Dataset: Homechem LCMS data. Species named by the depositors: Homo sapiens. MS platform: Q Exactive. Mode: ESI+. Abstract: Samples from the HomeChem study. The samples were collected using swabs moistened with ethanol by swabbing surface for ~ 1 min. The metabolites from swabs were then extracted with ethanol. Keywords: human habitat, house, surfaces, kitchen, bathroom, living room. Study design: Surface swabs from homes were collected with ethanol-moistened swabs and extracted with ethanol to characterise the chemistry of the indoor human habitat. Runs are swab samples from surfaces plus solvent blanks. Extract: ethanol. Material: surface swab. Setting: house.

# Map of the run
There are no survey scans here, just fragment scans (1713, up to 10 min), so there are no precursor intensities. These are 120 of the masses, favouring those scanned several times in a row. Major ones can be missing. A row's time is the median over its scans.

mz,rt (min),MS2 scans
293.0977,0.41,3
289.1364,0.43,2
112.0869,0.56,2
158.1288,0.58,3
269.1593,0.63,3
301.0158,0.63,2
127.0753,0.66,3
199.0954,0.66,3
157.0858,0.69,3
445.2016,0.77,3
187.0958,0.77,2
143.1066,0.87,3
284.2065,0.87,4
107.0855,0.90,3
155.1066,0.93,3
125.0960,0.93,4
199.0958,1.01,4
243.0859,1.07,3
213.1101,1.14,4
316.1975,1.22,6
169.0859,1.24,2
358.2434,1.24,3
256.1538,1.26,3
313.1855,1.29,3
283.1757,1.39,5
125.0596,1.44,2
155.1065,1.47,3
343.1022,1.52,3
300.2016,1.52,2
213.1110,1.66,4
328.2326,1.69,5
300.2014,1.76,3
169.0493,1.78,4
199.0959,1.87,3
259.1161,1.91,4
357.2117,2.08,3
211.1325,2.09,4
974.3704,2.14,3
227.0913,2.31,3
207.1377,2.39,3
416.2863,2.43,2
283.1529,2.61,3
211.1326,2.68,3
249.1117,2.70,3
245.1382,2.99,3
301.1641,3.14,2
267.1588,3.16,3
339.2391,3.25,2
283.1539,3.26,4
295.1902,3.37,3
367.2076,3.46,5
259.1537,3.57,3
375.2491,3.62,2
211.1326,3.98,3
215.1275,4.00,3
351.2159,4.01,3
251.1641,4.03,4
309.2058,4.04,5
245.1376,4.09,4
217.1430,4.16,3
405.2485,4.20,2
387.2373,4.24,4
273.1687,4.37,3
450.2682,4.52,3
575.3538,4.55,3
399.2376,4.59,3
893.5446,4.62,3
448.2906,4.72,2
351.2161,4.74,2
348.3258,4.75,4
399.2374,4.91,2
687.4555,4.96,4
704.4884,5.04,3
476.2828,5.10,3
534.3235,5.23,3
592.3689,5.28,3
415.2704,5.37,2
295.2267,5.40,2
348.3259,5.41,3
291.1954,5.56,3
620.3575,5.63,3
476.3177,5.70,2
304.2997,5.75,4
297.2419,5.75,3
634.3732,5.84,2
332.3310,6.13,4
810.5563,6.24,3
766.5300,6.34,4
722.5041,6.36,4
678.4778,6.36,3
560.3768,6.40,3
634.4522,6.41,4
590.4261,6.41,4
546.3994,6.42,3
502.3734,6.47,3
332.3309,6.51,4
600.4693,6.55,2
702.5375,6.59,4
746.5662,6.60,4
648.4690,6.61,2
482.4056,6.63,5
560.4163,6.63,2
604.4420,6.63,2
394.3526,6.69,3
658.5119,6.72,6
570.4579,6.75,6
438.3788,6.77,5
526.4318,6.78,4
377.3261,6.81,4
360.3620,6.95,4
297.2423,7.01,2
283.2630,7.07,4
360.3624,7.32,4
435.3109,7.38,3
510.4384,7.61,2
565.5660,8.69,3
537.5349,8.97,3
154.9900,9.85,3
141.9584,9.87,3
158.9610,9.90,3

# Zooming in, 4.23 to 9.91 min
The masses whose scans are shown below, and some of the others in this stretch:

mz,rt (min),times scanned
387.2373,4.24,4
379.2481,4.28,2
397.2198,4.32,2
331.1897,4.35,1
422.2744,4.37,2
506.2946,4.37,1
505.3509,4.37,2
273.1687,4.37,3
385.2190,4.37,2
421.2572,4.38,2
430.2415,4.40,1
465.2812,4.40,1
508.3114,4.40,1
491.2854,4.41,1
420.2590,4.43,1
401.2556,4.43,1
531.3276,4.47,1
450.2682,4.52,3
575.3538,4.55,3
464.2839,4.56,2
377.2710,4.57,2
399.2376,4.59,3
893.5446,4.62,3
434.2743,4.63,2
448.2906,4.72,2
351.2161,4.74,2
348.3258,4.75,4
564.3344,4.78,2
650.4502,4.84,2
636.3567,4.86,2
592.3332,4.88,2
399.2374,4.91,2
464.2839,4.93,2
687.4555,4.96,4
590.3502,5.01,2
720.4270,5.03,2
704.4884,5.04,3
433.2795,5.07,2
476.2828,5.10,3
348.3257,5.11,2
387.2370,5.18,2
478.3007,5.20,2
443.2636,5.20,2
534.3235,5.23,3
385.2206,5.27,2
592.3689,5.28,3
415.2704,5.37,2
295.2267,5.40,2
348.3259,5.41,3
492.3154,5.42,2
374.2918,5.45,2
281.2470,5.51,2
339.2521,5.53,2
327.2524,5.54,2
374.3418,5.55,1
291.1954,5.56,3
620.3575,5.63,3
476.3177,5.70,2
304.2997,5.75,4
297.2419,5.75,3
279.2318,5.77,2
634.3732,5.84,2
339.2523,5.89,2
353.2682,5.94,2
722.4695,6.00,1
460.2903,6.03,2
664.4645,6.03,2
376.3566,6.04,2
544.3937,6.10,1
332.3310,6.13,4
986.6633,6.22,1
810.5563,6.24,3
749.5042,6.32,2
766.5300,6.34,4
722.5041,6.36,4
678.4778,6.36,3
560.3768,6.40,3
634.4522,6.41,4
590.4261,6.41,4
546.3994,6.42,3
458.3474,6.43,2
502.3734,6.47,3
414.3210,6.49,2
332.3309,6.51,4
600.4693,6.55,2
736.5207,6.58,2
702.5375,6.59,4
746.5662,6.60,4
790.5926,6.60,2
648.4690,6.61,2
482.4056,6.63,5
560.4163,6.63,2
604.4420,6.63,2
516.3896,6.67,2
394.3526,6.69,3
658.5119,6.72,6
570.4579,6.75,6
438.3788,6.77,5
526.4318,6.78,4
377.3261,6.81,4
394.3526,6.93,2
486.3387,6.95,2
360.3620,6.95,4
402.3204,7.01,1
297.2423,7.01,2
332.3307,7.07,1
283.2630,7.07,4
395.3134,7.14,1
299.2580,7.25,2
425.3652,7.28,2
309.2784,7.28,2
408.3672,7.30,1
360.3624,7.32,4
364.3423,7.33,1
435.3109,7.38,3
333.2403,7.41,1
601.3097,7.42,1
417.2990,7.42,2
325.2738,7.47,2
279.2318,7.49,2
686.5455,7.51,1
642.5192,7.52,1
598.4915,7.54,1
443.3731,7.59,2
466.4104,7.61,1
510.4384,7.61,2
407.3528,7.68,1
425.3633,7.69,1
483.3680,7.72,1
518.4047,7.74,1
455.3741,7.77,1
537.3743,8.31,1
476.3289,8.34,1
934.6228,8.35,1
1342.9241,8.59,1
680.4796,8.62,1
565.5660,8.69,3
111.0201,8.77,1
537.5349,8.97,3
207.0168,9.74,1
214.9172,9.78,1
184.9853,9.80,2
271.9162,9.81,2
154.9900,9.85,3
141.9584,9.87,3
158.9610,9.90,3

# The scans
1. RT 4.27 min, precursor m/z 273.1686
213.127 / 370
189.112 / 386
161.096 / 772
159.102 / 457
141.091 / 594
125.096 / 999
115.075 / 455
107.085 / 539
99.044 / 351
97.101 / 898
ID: Ion formula probably C14H25O5+. This scan alone may not settle the call. Confidence 0.74.
Annotated peaks: 189.112: C9H17O4+; 161.096: C11H13O+; 159.102: C8H15O3+; 141.091: C8H13O2+; 115.075: C6H11O2+; 107.085: C8H11+; 99.044: C5H7O2+; 97.101: C7H13+

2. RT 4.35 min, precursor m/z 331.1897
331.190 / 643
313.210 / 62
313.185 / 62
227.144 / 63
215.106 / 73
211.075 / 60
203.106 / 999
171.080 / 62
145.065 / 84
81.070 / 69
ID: [M+H]+ of C20H26O4; a weak lead is 15-Hydroxy-7-oxodehydroabietic acid, CC(C)(O)c1ccc2c(c1)C(=O)CC1C(C)(C(=O)O)CCCC21C or something close to it. Confidence 0.56.
Chance of each structure for C20H26O4 [M+H]+: 40% 15-Hydroxy-7-oxodehydroabietic acid, CC(C)(O)c1ccc2c(c1)C(=O)CC1C(C)(C(=O)O)CCCC21C; 60% something else
Annotated peaks: 331.190: precursor; 227.144: C16H19O+; 215.106: C14H15O2+; 203.106: C13H15O2+; 171.080: C12H11O+; 145.065: C10H9O+; 81.070: C6H9+

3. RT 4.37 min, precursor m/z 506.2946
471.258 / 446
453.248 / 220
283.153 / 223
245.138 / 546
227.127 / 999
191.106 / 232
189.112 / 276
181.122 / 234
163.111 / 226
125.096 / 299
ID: Ion formula probably C24H44NO10+. Confidence 0.88.
Annotated peaks: 471.258: C24H39O9+; 453.248: C24H37O8+; 283.153: C15H23O5+; 245.138: C12H21O5+; 227.127: C12H19O4+; 191.106: C12H15O2+; 189.112: C9H17O4+; 181.122: C11H17O2+; 163.111: C11H15O+

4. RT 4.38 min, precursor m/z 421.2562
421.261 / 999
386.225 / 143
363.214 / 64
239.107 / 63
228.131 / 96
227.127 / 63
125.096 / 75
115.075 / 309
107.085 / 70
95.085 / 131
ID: By mass alone: 115.075 C6H11O2+, 107.085 C8H11+, 95.085 C7H11+.

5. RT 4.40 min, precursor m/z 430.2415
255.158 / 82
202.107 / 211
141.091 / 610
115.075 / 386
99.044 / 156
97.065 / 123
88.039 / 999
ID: Ion formula probably C19H37NNaO8+. This ion alone may not settle the call. Confidence 0.54.
Annotated peaks: 255.158: C14H23O4+; 202.107: C9H16NO4+; 141.091: C8H13O2+; 115.075: C6H11O2+; 99.044: C5H7O2+; 97.065: C6H9O+; 88.039: C3H6NO2+

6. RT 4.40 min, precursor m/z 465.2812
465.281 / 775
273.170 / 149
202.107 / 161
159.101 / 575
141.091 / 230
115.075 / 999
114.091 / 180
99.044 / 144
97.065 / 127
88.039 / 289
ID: By mass alone: 159.101 C8H15O3+, 141.091 C8H13O2+, 115.075 C6H11O2+, 114.091 C6H12NO+, 99.044 C5H7O2+, 97.065 C6H9O+, 88.039 C3H6NO2+.

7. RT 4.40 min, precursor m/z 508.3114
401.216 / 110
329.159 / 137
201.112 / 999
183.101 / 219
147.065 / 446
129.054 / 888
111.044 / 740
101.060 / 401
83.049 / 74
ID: Likely O=C(CCCCC(=O)OCCCCOC(=O)CCCCC(=O)OCCCCO)OCCCCO (C24H42O10, [M+NH4]+). Confidence 0.78. Likely class: Carboxylic acids and derivatives.
Chance of each structure for C24H42O10 [M+NH4]+: 78% O=C(CCCCC(=O)OCCCCOC(=O)CCCCC(=O)OCCCCO)OCCCCO; 22% something else
Annotated peaks: 201.112: C10H17O4+; 183.101: C10H15O3+; 147.065: C6H11O4+; 129.054: C6H9O3+; 111.044: C6H7O2+; 101.060: C5H9O2+; 83.049: C5H7O+

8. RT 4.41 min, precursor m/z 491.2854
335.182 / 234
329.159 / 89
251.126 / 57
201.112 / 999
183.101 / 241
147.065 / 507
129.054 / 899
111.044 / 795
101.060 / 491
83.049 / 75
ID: Comes out with scan 7, and together they fit one molecule, C24H42O10, as [M+NH4]+ there and [M+H]+ here. Likely O=C(CCCCC(=O)OCCCCOC(=O)CCCCC(=O)OCCCCO)OCCCCO (C24H42O10, [M+H]+). Confidence 0.71. Likely class: Carboxylic acids and derivatives.
Chance of each structure for C24H42O10 [M+H]+: 71% O=C(CCCCC(=O)OCCCCOC(=O)CCCCC(=O)OCCCCO)OCCCCO; 29% something else
Annotated peaks: 329.159: C16H25O7+; 201.112: C10H17O4+; 183.101: C10H15O3+; 147.065: C6H11O4+; 129.054: C6H9O3+; 111.044: C6H7O2+; 101.060: C5H9O2+; 83.049: C5H7O+

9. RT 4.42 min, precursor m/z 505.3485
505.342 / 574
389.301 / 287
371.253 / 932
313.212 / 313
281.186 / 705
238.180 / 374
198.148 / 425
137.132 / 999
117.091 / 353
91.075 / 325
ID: Candidate ion formulas, none certain: C25H49N2O8+ 0.16. By mass alone: 137.132 C10H17+, 117.091 C6H13O2+, 91.075 C4H11O2+.

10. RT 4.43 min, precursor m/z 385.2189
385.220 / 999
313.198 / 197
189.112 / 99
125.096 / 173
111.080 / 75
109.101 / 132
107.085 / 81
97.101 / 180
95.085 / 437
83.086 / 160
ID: Candidate ion formulas, none certain: C24H33O2S+ 0.26; C18H34NaO7+ 0.09. By mass alone: 111.080 C7H11O+, 109.101 C8H13+, 107.085 C8H11+, 97.101 C7H13+, 95.085 C7H11+, 83.086 C6H11+.

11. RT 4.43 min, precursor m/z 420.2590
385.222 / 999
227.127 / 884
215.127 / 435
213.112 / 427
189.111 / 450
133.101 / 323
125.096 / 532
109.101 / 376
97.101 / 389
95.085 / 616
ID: Ion formula probably C20H38NO8+.
Annotated peaks: 385.222: C20H33O7+; 227.127: C12H19O4+; 215.127: C11H19O4+; 213.112: C11H17O4+; 189.111: C9H17O4+; 133.101: C10H13+; 109.101: C8H13+; 97.101: C7H13+; 95.085: C7H11+

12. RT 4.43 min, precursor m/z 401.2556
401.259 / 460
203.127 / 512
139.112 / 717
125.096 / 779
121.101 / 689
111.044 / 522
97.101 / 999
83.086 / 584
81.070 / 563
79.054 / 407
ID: Candidate ion formulas, none certain: C20H38N2O4P+ 0.26. By mass alone: 139.112 C9H15O+, 121.101 C9H13+, 111.044 C6H7O2+, 97.101 C7H13+, 83.086 C6H11+, 81.070 C6H9+, 79.054 C6H7+.

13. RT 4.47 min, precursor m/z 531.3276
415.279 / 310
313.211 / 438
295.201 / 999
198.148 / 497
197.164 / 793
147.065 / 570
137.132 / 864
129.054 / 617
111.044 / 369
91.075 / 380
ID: Ion formula probably C26H47N2O9+. Confidence 0.56.
Annotated peaks: 415.279: C21H39N2O6+; 313.211: C16H29N2O4+; 295.201: C16H27N2O3+; 198.148: C11H20NO2+; 197.164: C11H21N2O+; 147.065: C6H11O4+; 137.132: C10H17+; 129.054: C6H9O3+; 111.044: C6H7O2+; 91.075: C4H11O2+

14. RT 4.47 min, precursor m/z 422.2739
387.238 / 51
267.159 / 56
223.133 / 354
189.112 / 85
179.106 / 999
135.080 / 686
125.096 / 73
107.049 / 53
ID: Likely formula C20H36O8 ([M+NH4]+, ion C20H40NO8+). This scan alone may not settle the call. Confidence 0.90.
Annotated peaks: 387.238: C20H35O7+; 223.133: C13H19O3+; 189.112: C9H17O4+; 179.106: C11H15O2+; 107.049: C7H7O+

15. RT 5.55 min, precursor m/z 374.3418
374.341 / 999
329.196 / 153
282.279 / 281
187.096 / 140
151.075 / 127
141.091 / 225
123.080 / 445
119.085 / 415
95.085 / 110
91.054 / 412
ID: Likely formula C25H43NO ([M+H]+, ion C25H44NO+). This scan alone may not settle the call. Confidence 0.73.
Chance of each structure for C25H43NO [M+H]+: 16% CCCCCCCCCCCCCCCC(=O)NC(C)Cc1ccccc1 (in silico); 3% CCCCCCCCCCCCCCCC(=O)NCC(C)c1ccccc1 (in silico); 81% something else
Annotated peaks: 374.341: precursor; 282.279: C18H36NO+; 123.080: C8H11O+; 119.085: C9H11+; 95.085: C7H11+; 91.054: C7H7+

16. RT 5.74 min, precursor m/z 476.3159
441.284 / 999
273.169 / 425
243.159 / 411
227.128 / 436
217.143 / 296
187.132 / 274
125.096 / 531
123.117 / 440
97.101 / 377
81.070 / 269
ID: By mass alone: 123.117 C9H15+, 97.101 C7H13+, 81.070 C6H9+.

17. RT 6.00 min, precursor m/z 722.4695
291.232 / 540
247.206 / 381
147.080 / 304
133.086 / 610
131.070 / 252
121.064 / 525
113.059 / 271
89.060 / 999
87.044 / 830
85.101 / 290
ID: Likely formula C36H64O13 ([M+NH4]+, ion C36H68NO13+). This scan alone may not settle the call. Confidence 0.84.
Chance of each structure for C36H64O13 [M+NH4]+: 39% CC(C)(C)CC(C)(C)c1ccc(OCCOCCOCCOCCOCCOCCOCCOCCOCCOCCOCC(=O)O)cc1; 22% CCCCCCCCc1ccc(OCCOCCOCCOCCOCCOCCOCCOCCOCCOCCOCC(=O)O)cc1; 39% something else
Annotated peaks: 291.232: C19H31O2+; 247.206: C17H27O+; 147.080: C10H11O+; 133.086: C6H13O3+; 131.070: C6H11O3+; 121.064: C8H9O+; 113.059: C6H9O2+; 89.060: C4H9O2+; 87.044: C4H7O2+; 85.101: C6H13+

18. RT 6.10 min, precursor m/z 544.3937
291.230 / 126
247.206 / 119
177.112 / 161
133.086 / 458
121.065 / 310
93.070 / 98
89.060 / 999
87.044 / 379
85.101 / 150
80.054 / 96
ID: By mass alone: 133.086 C6H13O3+, 121.065 C8H9O+, 93.070 C7H9+, 89.060 C4H9O2+, 87.044 C4H7O2+, 85.101 C6H13+. Commonly read as 133.086 (polyethylene glycol unit), 89.060 (polyethylene glycol unit), though other structures fit.

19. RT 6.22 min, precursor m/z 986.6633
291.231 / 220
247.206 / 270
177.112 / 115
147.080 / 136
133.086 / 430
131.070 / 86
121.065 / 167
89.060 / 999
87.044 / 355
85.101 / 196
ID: [M+NH4]+ of C49H92O18; best candidate, uncertain: CCCCCCCCCc1ccc(OCCOCCOCCOCCOCCOCCOCCOCCOCCOCCOCCOCCOCCOCCOCCOCCOCCO)cc1. Confidence 0.60.
Chance of each structure for C49H92O18 [M+NH4]+: 60% CCCCCCCCCc1ccc(OCCOCCOCCOCCOCCOCCOCCOCCOCCOCCOCCOCCOCCOCCOCCOCCOCCO)cc1; 40% something else
Annotated peaks: 291.231: C19H31O2+; 247.206: C17H27O+; 177.112: C8H17O4+; 147.080: C10H11O+; 133.086: C6H13O3+; 131.070: C6H11O3+; 121.065: C8H9O+; 89.060: C4H9O2+; 87.044: C4H7O2+; 85.101: C6H13+

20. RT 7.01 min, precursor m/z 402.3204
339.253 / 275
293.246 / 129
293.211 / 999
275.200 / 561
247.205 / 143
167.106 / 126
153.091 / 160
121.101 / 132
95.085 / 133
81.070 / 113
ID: Likely formula C22H40O5 ([M+NH4]+, ion C22H44NO5+). Much of the strong signal is not assigned to this ion.

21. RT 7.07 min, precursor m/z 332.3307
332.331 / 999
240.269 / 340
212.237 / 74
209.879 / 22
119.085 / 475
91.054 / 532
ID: Ion formula probably C23H42N+. Confidence 0.79.
Chance of each structure for C23H42N [M]+: 27% dodecyl-[(4-ethylphenyl)methyl]-dimethylazanium, CCCCCCCCCCCC[N+](C)(C)Cc1ccc(CC)cc1; 8% Benzyl-dimethyl-tetradecylammonium, CCCCCCCCCCCCCC[N+](C)(C)Cc1ccccc1; 6% dodecyl-dimethyl-(1-phenylpropan-2-yl)azanium, CCCCCCCCCCCC[N+](C)(C)C(C)Cc1ccccc1; 59% something else
Annotated peaks: 332.331: precursor; 240.269: C16H34N+; 212.237: C14H30N+; 119.085: C9H11+; 91.054: C7H7+

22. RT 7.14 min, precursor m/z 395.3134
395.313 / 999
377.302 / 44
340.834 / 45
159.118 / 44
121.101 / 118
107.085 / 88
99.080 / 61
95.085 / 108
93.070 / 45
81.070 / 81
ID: Ion formula probably C24H43O4+. This scan alone may not settle the call. Confidence 0.68.
Annotated peaks: 395.313: precursor; 159.118: C12H15+; 121.101: C9H13+; 107.085: C8H11+; 99.080: C6H11O+; 95.085: C7H11+; 93.070: C7H9+; 81.070: C6H9+

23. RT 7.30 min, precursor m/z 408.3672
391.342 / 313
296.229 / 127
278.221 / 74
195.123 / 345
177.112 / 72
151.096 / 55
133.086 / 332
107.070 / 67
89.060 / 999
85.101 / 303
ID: [M+NH4]+ of C22H46O5; a weak lead is 2-[2-[2-(2-tetradecoxyethoxy)ethoxy]ethoxy]ethanol, CCCCCCCCCCCCCCOCCOCCOCCOCCO or something close to it. Confidence 0.67. Likely class: Organooxygen compounds.
Annotated peaks: 391.342: C22H47O5+; 195.123: C8H19O5+; 151.096: C6H15O4+; 107.070: C4H11O3+; 85.101: C6H13+

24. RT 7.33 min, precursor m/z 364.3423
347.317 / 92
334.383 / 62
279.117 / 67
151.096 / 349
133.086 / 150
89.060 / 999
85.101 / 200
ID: [M+NH4]+ of C20H42O4; a weak lead is 2-[2-(2-tetradecoxyethoxy)ethoxy]ethanol, CCCCCCCCCCCCCCOCCOCCOCCO or something close to it. Confidence 0.61. Likely class: Organooxygen compounds.
Annotated peaks: 151.096: C6H15O4+; 85.101: C6H13+

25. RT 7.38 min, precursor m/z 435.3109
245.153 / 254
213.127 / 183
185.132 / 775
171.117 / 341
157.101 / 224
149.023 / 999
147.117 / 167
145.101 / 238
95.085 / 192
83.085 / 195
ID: Ion formula probably C26H43O5+. This ion alone may not settle the call. Confidence 0.53.
Annotated peaks: 245.153: C16H21O2+; 213.127: C15H17O+; 185.132: C14H17+; 171.117: C13H15+; 157.101: C12H13+; 149.023: C8H5O3+; 147.117: C11H15+; 145.101: C11H13+; 95.085: C7H11+; 83.085: C6H11+

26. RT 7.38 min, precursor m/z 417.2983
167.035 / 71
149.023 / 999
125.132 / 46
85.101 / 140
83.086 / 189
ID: Likely formula C26H40O4 ([M+H]+, ion C26H41O4+). Confidence 0.78.
Chance of each structure for C26H40O4 [M+H]+: 13% CCCCCC=CCCOC(=O)c1ccccc1C(=O)OCCCCCCCCC (in silico); 87% something else
Annotated peaks: 167.035: C8H7O4+; 149.023: C8H5O3+; 125.132: C9H17+; 85.101: C6H13+; 83.086: C6H11+

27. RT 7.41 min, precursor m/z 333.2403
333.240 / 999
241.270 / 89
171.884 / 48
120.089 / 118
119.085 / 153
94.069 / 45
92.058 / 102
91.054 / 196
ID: Composition C19H34NaO3+; not identified further. This ion alone may not settle the call.

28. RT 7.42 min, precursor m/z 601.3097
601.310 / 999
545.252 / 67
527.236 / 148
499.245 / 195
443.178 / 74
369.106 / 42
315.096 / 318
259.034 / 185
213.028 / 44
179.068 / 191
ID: Likely formula C28H51O10P ([M+Na]+, ion C28H51NaO10P+). This scan alone may not settle the call. Confidence 0.77.
Annotated peaks: 601.310: precursor; 527.236: C24H41NaO9P+; 499.245: C25H40O8P+; 443.178: C19H33NaO8P+; 369.106: C15H23NaO7P+; 315.096: C12H21NaO6P+; 259.034: C8H13NaO6P+; 213.028: C7H11NaO4P+; 179.068: C8H12NaO3+

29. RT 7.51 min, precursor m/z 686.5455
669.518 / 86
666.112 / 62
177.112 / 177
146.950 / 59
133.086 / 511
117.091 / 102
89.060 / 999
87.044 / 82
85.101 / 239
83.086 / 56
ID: By mass alone: 133.086 C6H13O3+, 117.091 C6H13O2+, 89.060 C4H9O2+, 87.044 C4H7O2+, 85.101 C6H13+, 83.086 C6H11+. Commonly read as 133.086 (polyethylene glycol unit), 89.060 (polyethylene glycol unit), though other structures fit.

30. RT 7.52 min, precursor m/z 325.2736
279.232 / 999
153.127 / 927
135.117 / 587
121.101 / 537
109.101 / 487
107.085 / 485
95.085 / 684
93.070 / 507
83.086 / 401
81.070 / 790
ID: Likely formula C20H36O3 ([M+H]+, ion C20H37O3+). Confidence 0.99. Likely class: Fatty Acyls.
Annotated peaks: 279.232: C18H31O2+; 153.127: C10H17O+; 135.117: C10H15+; 121.101: C9H13+; 109.101: C8H13+; 107.085: C8H11+; 95.085: C7H11+; 93.070: C7H9+; 83.086: C6H11+; 81.070: C6H9+

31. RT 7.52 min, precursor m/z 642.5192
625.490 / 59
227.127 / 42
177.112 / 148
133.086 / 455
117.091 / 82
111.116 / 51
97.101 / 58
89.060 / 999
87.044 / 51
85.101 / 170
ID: By mass alone: 133.086 C6H13O3+, 117.091 C6H13O2+, 111.116 C8H15+, 97.101 C7H13+, 89.060 C4H9O2+, 87.044 C4H7O2+, 85.101 C6H13+. Commonly read as 133.086 (polyethylene glycol unit), 89.060 (polyethylene glycol unit), though other structures fit.

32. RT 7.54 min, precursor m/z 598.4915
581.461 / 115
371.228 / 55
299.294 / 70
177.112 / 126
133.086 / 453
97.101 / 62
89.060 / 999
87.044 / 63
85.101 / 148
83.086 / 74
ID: [M+NH4]+ of C31H64O9; a weak lead is CCCCCCCCCCCCCCCOCCOCCOCCOCCOCCOCCOCCOCCO or something close to it. Confidence 0.68. Likely class: Organooxygen compounds.
Annotated peaks: 581.461: C31H65O9+; 371.228: C16H35O9+; 299.294: C19H39O2+; 97.101: C7H13+; 87.044: C4H7O2+; 85.101: C6H13+; 83.086: C6H11+

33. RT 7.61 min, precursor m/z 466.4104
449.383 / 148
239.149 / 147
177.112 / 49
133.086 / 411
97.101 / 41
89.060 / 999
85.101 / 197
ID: [M+NH4]+ of C25H52O6; a weak lead is CCCCCCCCCCCCCCCOCCOCCOCCOCCOCCO or something close to it. Confidence 0.53. Likely class: Organooxygen compounds.
Annotated peaks: 449.383: C25H53O6+; 239.149: C10H23O6+; 97.101: C7H13+; 85.101: C6H13+

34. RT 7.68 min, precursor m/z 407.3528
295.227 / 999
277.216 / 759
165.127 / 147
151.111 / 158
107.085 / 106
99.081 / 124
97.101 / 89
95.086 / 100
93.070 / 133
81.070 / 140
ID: Ion formula probably C26H47O3+. Confidence 0.56.
Chance of each structure for C26H46O3 [M+H]+: 10% 2-ethylhexyl 9-(5-pentylfuran-2-yl)nonanoate, CCCCCc1ccc(CCCCCCCCC(=O)OCC(CC)CCCC)o1; 7% 2-ethylhexyl 8-(5-hexylfuran-2-yl)octanoate, CCCCCCc1ccc(CCCCCCCC(=O)OCC(CC)CCCC)o1; 83% something else
Annotated peaks: 295.227: C18H31O3+; 277.216: C18H29O2+; 165.127: C11H17O+; 151.111: C10H15O+; 107.085: C8H11+; 99.081: C6H11O+; 97.101: C7H13+; 95.086: C7H11+; 93.070: C7H9+; 81.070: C6H9+

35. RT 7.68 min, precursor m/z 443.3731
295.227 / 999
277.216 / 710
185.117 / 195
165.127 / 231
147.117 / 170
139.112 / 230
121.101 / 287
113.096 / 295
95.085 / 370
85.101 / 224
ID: Candidate ion formulas, none certain: C26H51O5+ 0.40. By mass alone: 165.127 C11H17O+, 147.117 C11H15+, 139.112 C9H15O+, 121.101 C9H13+, 113.096 C7H13O+, 95.085 C7H11+, 85.101 C6H13+.

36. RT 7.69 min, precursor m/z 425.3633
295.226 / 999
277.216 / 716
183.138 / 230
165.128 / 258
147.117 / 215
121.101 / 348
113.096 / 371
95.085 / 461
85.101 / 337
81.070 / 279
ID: Candidate ion formulas, none certain: C26H49O4+ 0.55. Under C26H49O4+: assigned ions: 295.226 C18H31O3+, 183.138 C11H19O2+, 165.128 C11H17O+, 147.117 C11H15+, 121.101 C9H13+, 113.096 C7H13O+, 95.085 C7H11+, 85.101 C6H13+, 81.070 C6H9+.

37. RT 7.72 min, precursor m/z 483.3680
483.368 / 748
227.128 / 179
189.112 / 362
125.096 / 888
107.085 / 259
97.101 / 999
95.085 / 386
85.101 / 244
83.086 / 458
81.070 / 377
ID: Candidate ion formulas, none certain: C28H51O6+ 0.89. If right, neutral C28H50O6, [M+H]+. Under C28H51O6+: fragments: 227.128 C12H19O4+, 189.112 C9H17O4+, 107.085 C8H11+, 97.101 C7H13+, 95.085 C7H11+, 85.101 C6H13+, 83.086 C6H11+, 81.070 C6H9+.

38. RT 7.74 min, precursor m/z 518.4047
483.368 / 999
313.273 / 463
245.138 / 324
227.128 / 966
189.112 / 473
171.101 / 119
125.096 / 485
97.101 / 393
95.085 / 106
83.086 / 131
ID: Ion formula probably C28H56NO7+.
Annotated peaks: 483.368: C28H51O6+; 313.273: C19H37O3+; 245.138: C12H21O5+; 227.128: C12H19O4+; 189.112: C9H17O4+; 171.101: C9H15O3+; 97.101: C7H13+; 95.085: C7H11+; 83.086: C6H11+

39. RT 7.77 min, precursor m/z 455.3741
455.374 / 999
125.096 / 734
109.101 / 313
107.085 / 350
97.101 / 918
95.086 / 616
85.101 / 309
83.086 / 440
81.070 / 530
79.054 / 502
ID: Ion formula probably C27H51O5+. This ion alone may not settle the call. Confidence 0.59.
Annotated peaks: 455.374: precursor; 109.101: C8H13+; 107.085: C8H11+; 97.101: C7H13+; 95.086: C7H11+; 85.101: C6H13+; 83.086: C6H11+; 81.070: C6H9+; 79.054: C6H7+

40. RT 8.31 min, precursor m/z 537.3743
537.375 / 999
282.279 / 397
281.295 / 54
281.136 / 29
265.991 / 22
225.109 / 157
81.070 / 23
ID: Ion formula probably C29H54NaO7+.

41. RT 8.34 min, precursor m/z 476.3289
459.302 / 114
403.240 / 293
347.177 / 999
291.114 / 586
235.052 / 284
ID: [M+NH4]+ of C28H43O3P; best candidate, uncertain: bis(2,4-ditert-butylphenyl) hydrogen phosphite, CC(C)(C)c1ccc(OP(O)Oc2ccc(C(C)(C)C)cc2C(C)(C)C)c(C(C)(C)C)c1. Confidence 0.57. Likely class: Benzene and substituted derivatives.
Chance of each structure for C28H43O3P [M+NH4]+: 57% bis(2,4-ditert-butylphenyl) hydrogen phosphite, CC(C)(C)c1ccc(OP(O)Oc2ccc(C(C)(C)C)cc2C(C)(C)C)c(C(C)(C)C)c1; 43% something else
Annotated peaks: 459.302: C28H44O3P+; 403.240: C24H36O3P+; 347.177: C20H28O3P+; 291.114: C16H20O3P+; 235.052: C12H12O3P+

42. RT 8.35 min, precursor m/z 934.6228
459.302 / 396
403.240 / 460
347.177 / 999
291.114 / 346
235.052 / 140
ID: Appears at about the same time as scan 41, and together they fit one molecule, C28H43O3P, as [M+NH4]+ there and [2M+NH4]+ here. [2M+NH4]+ of C28H43O3P; best candidate, uncertain: bis(2,4-ditert-butylphenyl) hydrogen phosphite, CC(C)(C)c1ccc(OP(O)Oc2ccc(C(C)(C)C)cc2C(C)(C)C)c(C(C)(C)C)c1. Confidence 0.53. Likely class: Benzene and substituted derivatives. This ion alone may not settle the call.
Annotated peaks: 459.302: C28H44O3P+; 403.240: C24H36O3P+; 347.177: C20H28O3P+; 291.114: C16H20O3P+; 235.052: C12H12O3P+

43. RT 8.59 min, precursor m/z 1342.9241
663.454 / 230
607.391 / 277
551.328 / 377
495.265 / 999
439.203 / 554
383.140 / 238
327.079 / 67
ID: [2M+NH4]+ of C42H63O4P; best candidate, uncertain: Tris(2,4-di-tert-butylphenyl)phosphate, CC(C)(C)c1ccc(OP(=O)(Oc2ccc(C(C)(C)C)cc2C(C)(C)C)Oc2ccc(C(C)(C)C)cc2C(C)(C)C)c(C(C)(C)C)c1. This ion alone may not settle the call. Confidence 0.63.
Annotated peaks: 495.265: C30H40O4P+; 439.203: C26H32O4P+; 383.140: C22H24O4P+; 327.079: C18H16O4P+

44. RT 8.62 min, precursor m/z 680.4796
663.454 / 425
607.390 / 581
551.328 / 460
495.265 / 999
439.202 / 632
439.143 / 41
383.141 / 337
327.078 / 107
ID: Appears at about the same time as scan 43, and the two masses fit one molecule, C42H63O4P, as [2M+NH4]+ there and [M+NH4]+ here. Likely Tris(2,4-di-tert-butylphenyl)phosphate, CC(C)(C)c1ccc(OP(=O)(Oc2ccc(C(C)(C)C)cc2C(C)(C)C)Oc2ccc(C(C)(C)C)cc2C(C)(C)C)c(C(C)(C)C)c1 (C42H63O4P, [M+NH4]+). Confidence 0.84. Likely class: Organic phosphoric acids and derivatives.
Chance of each structure for C42H63O4P [M+NH4]+: 84% Tris(2,4-di-tert-butylphenyl)phosphate, CC(C)(C)c1ccc(OP(=O)(Oc2ccc(C(C)(C)C)cc2C(C)(C)C)Oc2ccc(C(C)(C)C)cc2C(C)(C)C)c(C(C)(C)C)c1; 16% something else
Annotated peaks: 663.454: C42H64O4P+; 607.390: C38H56O4P+; 551.328: C34H48O4P+; 495.265: C30H40O4P+; 439.202: C26H32O4P+; 383.141: C22H24O4P+; 327.078: C18H16O4P+

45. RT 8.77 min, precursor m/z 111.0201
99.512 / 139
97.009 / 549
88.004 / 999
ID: Ion formula probably C2H8O3P+. This scan alone may not settle the call. Much of the strong signal is not assigned to this ion.

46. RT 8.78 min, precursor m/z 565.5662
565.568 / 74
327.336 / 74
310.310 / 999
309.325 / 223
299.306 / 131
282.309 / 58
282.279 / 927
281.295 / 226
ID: [M+H]+ of C36H72N2O2; probably N-[2-(hexadecanoylamino)ethyl]octadecanamide, CCCCCCCCCCCCCCCCCC(=O)NCCNC(=O)CCCCCCCCCCCCCCC or a near isomer. Confidence 0.73. Likely class: Fatty Acyls.
Annotated peaks: 565.568: precursor; 327.336: C20H43N2O+; 310.310: C20H40NO+; 309.325: C20H41N2+; 299.306: C18H39N2O+; 282.279: C18H36NO+; 281.295: C18H37N2+

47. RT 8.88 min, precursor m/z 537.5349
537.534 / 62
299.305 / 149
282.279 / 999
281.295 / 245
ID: [M+H]+ of C34H68N2O2; probably N-[2-(hexadecanoylamino)ethyl]hexadecanamide, CCCCCCCCCCCCCCCC(=O)NCCNC(=O)CCCCCCCCCCCCCCC or a near isomer. Confidence 0.73. Likely class: Fatty Acyls.
Annotated peaks: 537.534: precursor; 299.305: C18H39N2O+; 282.279: C18H36NO+; 281.295: C18H37N2+

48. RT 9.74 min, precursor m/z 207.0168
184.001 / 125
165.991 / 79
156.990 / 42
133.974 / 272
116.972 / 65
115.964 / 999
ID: Reads as inorganic or metal-containing ion. This scan alone may not settle the call. Confidence 0.57.

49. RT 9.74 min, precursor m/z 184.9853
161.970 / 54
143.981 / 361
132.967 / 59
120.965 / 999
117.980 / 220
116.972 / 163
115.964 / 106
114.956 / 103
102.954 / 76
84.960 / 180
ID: Reads as inorganic or metal-containing ion. This scan alone may not settle the call. Confidence 0.78.

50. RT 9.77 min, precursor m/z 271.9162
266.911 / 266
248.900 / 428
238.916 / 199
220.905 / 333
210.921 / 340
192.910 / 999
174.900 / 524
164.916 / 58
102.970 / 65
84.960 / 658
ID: Reads as inorganic or metal-containing ion. Confidence 0.80.

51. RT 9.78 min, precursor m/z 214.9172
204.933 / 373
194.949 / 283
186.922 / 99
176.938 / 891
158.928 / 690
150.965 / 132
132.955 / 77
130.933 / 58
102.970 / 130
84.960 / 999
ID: Reads as inorganic or metal-containing ion. Confidence 0.80.

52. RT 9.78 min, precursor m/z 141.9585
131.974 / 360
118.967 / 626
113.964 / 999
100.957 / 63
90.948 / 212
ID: Reads as inorganic or metal-containing ion. Confidence 0.80.

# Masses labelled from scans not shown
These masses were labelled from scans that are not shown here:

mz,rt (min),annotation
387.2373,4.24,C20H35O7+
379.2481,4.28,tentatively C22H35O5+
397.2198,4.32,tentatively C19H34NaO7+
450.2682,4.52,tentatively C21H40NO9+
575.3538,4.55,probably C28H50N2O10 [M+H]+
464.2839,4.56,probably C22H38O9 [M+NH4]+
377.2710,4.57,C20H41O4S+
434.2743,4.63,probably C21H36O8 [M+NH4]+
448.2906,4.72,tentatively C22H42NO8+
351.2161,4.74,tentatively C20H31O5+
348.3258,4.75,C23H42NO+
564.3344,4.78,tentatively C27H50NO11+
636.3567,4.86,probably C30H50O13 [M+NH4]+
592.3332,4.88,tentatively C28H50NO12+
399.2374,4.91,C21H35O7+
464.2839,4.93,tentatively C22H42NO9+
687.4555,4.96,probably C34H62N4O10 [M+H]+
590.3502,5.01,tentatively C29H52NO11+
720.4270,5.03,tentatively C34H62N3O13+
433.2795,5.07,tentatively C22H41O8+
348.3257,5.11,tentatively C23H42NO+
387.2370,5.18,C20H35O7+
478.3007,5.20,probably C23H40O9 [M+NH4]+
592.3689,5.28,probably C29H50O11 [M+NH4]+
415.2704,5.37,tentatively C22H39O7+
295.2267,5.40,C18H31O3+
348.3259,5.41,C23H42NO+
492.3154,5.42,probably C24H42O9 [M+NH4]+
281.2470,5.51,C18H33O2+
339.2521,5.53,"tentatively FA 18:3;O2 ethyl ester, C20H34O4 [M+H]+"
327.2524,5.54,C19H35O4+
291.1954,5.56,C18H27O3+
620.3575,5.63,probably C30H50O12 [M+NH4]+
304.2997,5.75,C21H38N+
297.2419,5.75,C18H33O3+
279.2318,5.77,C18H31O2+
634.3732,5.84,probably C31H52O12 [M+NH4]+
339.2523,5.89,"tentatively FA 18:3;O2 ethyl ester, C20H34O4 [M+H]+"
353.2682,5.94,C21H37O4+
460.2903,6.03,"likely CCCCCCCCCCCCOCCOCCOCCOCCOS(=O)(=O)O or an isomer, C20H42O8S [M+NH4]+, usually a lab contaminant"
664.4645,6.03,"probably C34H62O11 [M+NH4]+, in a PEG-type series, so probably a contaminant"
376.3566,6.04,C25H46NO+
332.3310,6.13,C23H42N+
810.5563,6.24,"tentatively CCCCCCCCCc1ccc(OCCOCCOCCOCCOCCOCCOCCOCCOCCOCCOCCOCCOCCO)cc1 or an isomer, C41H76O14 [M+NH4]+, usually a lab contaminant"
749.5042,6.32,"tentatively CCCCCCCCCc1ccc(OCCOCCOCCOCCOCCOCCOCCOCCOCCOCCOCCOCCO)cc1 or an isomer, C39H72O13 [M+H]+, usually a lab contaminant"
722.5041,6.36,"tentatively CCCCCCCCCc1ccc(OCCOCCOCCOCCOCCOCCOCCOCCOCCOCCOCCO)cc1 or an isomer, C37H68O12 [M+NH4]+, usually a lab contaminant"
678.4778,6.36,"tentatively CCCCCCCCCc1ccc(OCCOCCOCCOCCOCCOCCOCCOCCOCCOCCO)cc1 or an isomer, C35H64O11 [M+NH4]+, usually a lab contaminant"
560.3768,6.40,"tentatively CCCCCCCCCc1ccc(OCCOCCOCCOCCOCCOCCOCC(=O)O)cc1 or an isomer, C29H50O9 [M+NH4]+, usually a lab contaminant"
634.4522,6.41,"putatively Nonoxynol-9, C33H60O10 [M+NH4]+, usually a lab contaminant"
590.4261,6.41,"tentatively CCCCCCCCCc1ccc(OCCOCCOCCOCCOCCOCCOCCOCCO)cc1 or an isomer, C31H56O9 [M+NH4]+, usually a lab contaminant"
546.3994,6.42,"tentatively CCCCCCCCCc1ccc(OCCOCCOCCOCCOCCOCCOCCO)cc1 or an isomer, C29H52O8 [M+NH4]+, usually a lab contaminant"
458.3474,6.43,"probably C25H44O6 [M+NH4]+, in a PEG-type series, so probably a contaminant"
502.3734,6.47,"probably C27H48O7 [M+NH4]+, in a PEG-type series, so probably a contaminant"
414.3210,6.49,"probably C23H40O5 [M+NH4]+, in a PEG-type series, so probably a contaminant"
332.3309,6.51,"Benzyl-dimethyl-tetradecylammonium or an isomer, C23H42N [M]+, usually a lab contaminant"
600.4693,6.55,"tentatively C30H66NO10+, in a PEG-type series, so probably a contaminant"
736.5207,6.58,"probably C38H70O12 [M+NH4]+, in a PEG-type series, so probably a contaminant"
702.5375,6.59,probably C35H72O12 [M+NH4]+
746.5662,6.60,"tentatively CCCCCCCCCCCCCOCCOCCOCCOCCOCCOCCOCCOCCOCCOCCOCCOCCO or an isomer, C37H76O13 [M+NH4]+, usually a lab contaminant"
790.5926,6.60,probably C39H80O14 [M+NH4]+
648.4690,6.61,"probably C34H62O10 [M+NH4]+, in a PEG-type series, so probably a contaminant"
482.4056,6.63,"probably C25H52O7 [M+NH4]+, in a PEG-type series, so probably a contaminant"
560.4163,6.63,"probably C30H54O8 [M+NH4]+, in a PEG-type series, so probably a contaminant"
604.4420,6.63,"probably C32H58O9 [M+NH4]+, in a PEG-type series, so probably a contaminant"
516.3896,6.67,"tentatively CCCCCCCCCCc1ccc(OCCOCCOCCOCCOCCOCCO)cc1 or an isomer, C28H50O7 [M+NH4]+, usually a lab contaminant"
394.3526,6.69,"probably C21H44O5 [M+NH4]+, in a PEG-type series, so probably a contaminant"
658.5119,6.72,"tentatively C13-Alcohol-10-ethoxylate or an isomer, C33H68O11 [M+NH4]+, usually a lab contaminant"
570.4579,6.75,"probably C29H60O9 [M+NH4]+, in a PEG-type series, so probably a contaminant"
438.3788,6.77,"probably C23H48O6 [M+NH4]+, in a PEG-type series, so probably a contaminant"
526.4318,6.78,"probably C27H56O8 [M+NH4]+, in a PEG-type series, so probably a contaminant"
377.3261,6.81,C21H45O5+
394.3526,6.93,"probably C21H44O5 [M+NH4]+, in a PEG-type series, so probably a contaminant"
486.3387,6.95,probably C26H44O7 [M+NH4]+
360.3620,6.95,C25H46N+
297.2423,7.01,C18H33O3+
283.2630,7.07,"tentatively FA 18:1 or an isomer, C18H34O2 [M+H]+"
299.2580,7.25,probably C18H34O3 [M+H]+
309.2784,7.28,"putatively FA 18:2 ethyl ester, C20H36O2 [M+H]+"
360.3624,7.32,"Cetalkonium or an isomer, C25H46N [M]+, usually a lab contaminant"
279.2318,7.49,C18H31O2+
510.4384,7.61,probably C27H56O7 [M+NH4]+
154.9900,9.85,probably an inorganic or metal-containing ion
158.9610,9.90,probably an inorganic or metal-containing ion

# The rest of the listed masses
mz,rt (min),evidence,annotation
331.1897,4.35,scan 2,"tentatively 15-Hydroxy-7-oxodehydroabietic acid or an isomer, C20H26O4 [M+H]+"
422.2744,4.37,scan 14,probably C20H36O8 [M+NH4]+
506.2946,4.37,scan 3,tentatively C24H44NO10+
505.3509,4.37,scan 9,unknown
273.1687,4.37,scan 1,tentatively C14H25O5+
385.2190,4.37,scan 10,unknown
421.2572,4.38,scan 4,unknown
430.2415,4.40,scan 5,tentatively C19H37NNaO8+
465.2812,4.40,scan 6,unknown
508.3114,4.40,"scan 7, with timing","probably [M+NH4]+ of the molecule that gives 491.2854 (C24H42O10), usually a lab contaminant"
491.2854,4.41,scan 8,"likely O=C(CCCCC(=O)OCCCCOC(=O)CCCCC(=O)OCCCCO)OCCCCO, C24H42O10 [M+H]+, usually a lab contaminant"
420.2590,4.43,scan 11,tentatively C20H38NO8+
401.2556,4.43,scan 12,unknown
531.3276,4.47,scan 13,tentatively C26H47N2O9+
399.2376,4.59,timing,probably [M+H-H2O]+ of the molecule that gives 434.2743 (C21H36O8)
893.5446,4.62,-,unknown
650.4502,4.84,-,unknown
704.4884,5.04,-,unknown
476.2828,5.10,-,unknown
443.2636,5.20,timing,probably [M+H-H2O]+ of the molecule that gives 478.3007 (C23H40O9)
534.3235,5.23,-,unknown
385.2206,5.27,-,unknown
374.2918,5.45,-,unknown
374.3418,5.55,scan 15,probably C25H43NO [M+H]+
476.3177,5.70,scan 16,unknown
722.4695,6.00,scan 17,probably C36H64O13 [M+NH4]+
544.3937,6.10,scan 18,unknown
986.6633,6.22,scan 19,"tentatively CCCCCCCCCc1ccc(OCCOCCOCCOCCOCCOCCOCCOCCOCCOCCOCCOCCOCCOCCOCCOCCOCCO)cc1, C49H92O18 [M+NH4]+, usually a lab contaminant"
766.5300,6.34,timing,"probably [M+NH4]+ of the molecule that gives 749.5042 (C39H72O13), usually a lab contaminant"
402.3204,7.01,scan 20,probably C22H40O5 [M+NH4]+ (the spectrum may be mixed)
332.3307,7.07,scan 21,tentatively C23H42N+
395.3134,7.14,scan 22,tentatively C24H43O4+
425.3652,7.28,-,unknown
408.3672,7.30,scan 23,"tentatively 2-[2-[2-(2-tetradecoxyethoxy)ethoxy]ethoxy]ethanol or an isomer, C22H46O5 [M+NH4]+, usually a lab contaminant"
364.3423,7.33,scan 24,"tentatively 2-[2-(2-tetradecoxyethoxy)ethoxy]ethanol or an isomer, C20H42O4 [M+NH4]+, usually a lab contaminant"
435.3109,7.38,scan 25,tentatively C26H43O5+
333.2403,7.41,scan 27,probably C19H34NaO3+
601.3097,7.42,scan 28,probably C28H51O10P [M+Na]+
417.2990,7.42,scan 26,probably C26H40O4 [M+H]+
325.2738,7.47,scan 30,probably C20H36O3 [M+H]+
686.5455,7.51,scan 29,unknown
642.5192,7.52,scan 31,unknown
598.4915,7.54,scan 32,"tentatively CCCCCCCCCCCCCCCOCCOCCOCCOCCOCCOCCOCCOCCO or an isomer, C31H64O9 [M+NH4]+, usually a lab contaminant"
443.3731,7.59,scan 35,unknown
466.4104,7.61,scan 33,"tentatively CCCCCCCCCCCCCCCOCCOCCOCCOCCOCCO or an isomer, C25H52O6 [M+NH4]+, usually a lab contaminant"
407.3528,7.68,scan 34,tentatively C26H47O3+
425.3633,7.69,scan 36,unknown
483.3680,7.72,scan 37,unknown
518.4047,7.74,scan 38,tentatively C28H56NO7+
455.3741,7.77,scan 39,tentatively C27H51O5+
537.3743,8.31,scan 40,tentatively C29H54NaO7+
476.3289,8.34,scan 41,"tentatively bis(2,4-ditert-butylphenyl) hydrogen phosphite, C28H43O3P [M+NH4]+, usually a lab contaminant"
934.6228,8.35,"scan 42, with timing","probably [2M+NH4]+ of the molecule that gives 476.3289 (C28H43O3P), usually a lab contaminant"
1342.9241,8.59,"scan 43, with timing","probably [2M+NH4]+ of the molecule that gives 680.4796 (likely Tris(2,4-di-tert-butylphenyl)phosphate), usually a lab contaminant"
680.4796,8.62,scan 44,"likely Tris(2,4-di-tert-butylphenyl)phosphate, C42H63O4P [M+NH4]+, usually a lab contaminant"
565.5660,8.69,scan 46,"likely N-[2-(hexadecanoylamino)ethyl]octadecanamide or an isomer, C36H72N2O2 [M+H]+, usually a lab contaminant"
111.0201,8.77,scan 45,tentatively C2H8O3P+ (the spectrum may be mixed)
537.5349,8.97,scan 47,"likely N-[2-(hexadecanoylamino)ethyl]hexadecanamide or an isomer, C34H68N2O2 [M+H]+, usually a lab contaminant"
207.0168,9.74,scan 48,probably an inorganic or metal-containing ion
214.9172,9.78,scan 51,probably an inorganic or metal-containing ion
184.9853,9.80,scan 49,probably an inorganic or metal-containing ion
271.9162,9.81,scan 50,probably an inorganic or metal-containing ion
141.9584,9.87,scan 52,probably an inorganic or metal-containing ion

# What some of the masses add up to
- At 4.41 min, 2 masses probably come from one molecule, likely O=C(CCCCC(=O)OCCCCOC(=O)CCCCC(=O)OCCCCO)OCCCCO (C24H42O10), usually a lab contaminant: 491.2854 [M+H]+ and 508.3114 [M+NH4]+.
- At 4.63 min, 2 masses probably come from one molecule, C21H36O8: 434.2743 [M+NH4]+ and 399.2376 [M+H-H2O]+.
- At 5.20 min, 2 masses probably come from one molecule, C23H40O9: 478.3007 [M+NH4]+ and 443.2636 [M+H-H2O]+.
- At 6.32 min, 2 masses probably come from one molecule, tentatively CCCCCCCCCc1ccc(OCCOCCOCCOCCOCCOCCOCCOCCOCCOCCOCCOCCO)cc1 or an isomer (C39H72O13), usually a lab contaminant: 749.5042 [M+H]+ and 766.5300 [M+NH4]+.
- At 8.34 min, 2 masses probably come from one molecule, tentatively bis(2,4-ditert-butylphenyl) hydrogen phosphite (C28H43O3P), usually a lab contaminant: 476.3289 [M+NH4]+ and 934.6228 [2M+NH4]+.
- At 8.62 min, 2 masses probably come from one molecule, likely Tris(2,4-di-tert-butylphenyl)phosphate (C42H63O4P), usually a lab contaminant: 680.4796 [M+NH4]+ and 1342.9241 [2M+NH4]+.